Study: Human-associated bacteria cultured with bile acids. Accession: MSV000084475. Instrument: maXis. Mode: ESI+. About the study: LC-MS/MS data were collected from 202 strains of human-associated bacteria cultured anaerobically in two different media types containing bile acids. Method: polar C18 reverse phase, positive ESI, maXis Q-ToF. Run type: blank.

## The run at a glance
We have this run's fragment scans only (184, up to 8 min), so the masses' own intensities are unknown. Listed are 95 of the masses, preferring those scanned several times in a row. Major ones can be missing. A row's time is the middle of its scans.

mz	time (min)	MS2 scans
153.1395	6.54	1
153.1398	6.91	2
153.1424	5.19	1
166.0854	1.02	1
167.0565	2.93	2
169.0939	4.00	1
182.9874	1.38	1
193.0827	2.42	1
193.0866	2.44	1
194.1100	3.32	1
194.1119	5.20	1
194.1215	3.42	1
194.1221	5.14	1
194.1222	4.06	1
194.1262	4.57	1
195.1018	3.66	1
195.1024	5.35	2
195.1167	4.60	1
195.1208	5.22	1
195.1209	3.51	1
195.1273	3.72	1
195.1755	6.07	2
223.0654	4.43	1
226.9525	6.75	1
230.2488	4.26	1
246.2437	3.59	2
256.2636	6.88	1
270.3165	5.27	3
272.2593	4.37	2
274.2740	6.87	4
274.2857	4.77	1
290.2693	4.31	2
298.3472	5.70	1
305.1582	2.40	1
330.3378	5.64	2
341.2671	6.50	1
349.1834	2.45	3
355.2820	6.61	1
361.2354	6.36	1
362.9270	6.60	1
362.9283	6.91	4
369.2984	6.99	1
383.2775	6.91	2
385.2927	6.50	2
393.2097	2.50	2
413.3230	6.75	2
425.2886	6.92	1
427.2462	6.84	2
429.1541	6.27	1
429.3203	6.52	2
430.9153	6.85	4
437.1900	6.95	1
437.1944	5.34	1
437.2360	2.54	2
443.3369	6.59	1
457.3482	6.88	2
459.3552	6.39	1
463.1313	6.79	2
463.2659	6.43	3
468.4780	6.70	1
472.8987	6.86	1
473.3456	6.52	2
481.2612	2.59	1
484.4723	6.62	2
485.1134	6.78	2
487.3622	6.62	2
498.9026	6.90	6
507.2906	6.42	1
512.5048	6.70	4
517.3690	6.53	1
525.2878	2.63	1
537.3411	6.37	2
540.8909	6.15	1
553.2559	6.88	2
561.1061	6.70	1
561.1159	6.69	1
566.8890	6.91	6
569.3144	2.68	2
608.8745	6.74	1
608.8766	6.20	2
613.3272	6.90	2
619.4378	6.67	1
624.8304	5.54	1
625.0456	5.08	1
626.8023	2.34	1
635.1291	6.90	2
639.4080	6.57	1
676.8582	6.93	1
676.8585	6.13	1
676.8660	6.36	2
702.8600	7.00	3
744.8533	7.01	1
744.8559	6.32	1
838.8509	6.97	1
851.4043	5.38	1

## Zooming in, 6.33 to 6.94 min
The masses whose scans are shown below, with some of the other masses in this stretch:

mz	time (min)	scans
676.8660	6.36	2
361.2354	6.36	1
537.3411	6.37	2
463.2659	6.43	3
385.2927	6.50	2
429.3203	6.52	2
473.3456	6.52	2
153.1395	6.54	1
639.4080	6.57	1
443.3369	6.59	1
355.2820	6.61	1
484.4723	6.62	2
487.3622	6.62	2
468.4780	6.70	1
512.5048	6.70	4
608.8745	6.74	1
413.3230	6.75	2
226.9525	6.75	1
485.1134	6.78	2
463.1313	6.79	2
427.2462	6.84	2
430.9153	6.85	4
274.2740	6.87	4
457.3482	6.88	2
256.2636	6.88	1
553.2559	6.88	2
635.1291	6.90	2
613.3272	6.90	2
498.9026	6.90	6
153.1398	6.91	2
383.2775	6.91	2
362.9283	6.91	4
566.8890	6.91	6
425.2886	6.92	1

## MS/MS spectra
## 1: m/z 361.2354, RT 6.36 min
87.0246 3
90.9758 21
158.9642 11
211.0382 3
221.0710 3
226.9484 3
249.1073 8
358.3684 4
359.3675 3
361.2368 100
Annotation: Tentative composition C20H34NaO4+. This scan alone may not settle the call.

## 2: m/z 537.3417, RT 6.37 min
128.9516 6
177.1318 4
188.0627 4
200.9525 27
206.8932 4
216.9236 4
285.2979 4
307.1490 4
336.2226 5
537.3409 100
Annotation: Tentative composition C28H50NaO8+. This scan alone may not settle the call.

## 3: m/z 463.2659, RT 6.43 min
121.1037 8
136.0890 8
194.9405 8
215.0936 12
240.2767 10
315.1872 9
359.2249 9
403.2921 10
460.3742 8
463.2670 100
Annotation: Tentative composition C24H40NaO7+. This scan alone may not settle the call.

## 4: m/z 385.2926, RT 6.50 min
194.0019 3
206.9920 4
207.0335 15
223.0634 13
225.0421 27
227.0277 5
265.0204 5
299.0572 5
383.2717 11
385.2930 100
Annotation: Likely siloxane background ion. Confidence 0.95.

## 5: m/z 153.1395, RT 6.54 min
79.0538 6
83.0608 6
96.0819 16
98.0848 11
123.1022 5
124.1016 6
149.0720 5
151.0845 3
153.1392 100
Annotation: Tentative composition C9H17N2+.

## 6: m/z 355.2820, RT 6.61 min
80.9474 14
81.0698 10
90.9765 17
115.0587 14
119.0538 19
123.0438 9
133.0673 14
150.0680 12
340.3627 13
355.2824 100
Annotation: Tentative composition C21H39O4+. This scan alone may not settle the call.

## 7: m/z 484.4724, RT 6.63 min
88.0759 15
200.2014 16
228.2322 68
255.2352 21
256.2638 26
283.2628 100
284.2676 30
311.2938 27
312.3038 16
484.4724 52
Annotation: Tentative composition C30H62NO3+. Confidence 0.68.
Fragment ions: m/z 484.4724 C30H62NO3+ precursor; m/z 311.2938 C20H39O2+ (loss of C10H23NO); m/z 283.2628 C18H35O2+; m/z 256.2638 C16H34NO+; m/z 228.2322 C14H30NO+; m/z 200.2014 C12H26NO+; m/z 88.0759 C4H10NO+

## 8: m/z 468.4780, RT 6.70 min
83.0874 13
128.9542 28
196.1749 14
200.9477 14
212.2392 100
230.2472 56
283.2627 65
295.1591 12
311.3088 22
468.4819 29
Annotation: Tentative composition C30H62NO2+.

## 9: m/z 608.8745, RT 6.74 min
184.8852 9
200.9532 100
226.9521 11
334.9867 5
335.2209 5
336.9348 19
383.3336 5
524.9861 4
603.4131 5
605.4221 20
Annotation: Likely inorganic or metal-containing ion. This scan alone may not settle the call. Confidence 0.63.

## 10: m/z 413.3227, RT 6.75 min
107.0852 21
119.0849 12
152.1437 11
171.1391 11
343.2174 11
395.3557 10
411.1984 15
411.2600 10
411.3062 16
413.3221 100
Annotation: Small ions: 152.1437 C10H18N+, 119.0849 C9H11+, 107.0852 C8H11+. Formula: undetermined. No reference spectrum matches.

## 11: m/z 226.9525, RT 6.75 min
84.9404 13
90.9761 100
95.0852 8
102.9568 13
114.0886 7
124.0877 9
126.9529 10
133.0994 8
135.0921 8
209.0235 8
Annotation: Likely salt cluster ion. Confidence 0.65.

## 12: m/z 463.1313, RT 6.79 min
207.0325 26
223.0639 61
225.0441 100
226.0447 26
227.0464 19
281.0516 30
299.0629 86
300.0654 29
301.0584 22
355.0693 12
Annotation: Formula: undetermined. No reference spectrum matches.

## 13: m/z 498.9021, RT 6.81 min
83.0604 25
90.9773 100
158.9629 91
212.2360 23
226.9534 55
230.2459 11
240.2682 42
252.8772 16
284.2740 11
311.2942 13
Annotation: Likely salt cluster ion. This scan alone may not settle the call. Confidence 0.66.

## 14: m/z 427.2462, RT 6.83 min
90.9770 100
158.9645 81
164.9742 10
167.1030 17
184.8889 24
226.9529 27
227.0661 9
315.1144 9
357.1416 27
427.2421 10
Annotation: Tentative composition C24H36NaO5+. This scan alone may not settle the call. Some main peaks are unassigned, so the spectrum may be mixed.

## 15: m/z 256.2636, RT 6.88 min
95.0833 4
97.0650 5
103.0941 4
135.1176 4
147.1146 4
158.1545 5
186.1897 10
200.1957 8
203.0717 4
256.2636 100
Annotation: Composition C16H34NO+; not identified further. This scan alone may not settle the call.

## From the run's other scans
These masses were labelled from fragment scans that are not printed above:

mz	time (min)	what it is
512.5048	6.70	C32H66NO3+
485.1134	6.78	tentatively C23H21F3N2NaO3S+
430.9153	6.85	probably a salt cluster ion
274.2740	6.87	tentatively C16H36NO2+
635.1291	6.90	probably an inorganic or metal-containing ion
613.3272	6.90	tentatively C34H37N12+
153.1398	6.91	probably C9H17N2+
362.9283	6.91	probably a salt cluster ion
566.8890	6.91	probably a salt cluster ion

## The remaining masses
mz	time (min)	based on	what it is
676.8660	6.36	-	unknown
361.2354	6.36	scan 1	tentatively C20H34NaO4+
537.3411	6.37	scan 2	tentatively C28H50NaO8+
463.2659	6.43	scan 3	tentatively C24H40NaO7+
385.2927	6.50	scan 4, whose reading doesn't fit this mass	probably a PEG-type polymer or detergent, in a series 44.026 Da apart in neutral mass
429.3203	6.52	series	probably a PEG-type polymer or detergent, in a series 44.026 Da apart in neutral mass
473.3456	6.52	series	probably a PEG-type polymer or detergent, in a series 44.026 Da apart in neutral mass
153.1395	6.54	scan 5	tentatively C9H17N2+
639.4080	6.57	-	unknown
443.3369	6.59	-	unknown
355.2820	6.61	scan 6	tentatively C21H39O4+
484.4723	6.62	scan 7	tentatively C30H62NO3+
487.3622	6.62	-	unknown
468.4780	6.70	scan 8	tentatively C30H62NO2+
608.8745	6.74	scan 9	probably an inorganic or metal-containing ion
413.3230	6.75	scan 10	unknown
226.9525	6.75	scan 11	probably a salt cluster ion
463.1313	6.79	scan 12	unknown
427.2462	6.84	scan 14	tentatively C24H36NaO5+ (the spectrum may be mixed)
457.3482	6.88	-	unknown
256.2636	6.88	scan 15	probably C16H34NO+
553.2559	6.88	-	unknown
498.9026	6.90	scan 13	probably a salt cluster ion
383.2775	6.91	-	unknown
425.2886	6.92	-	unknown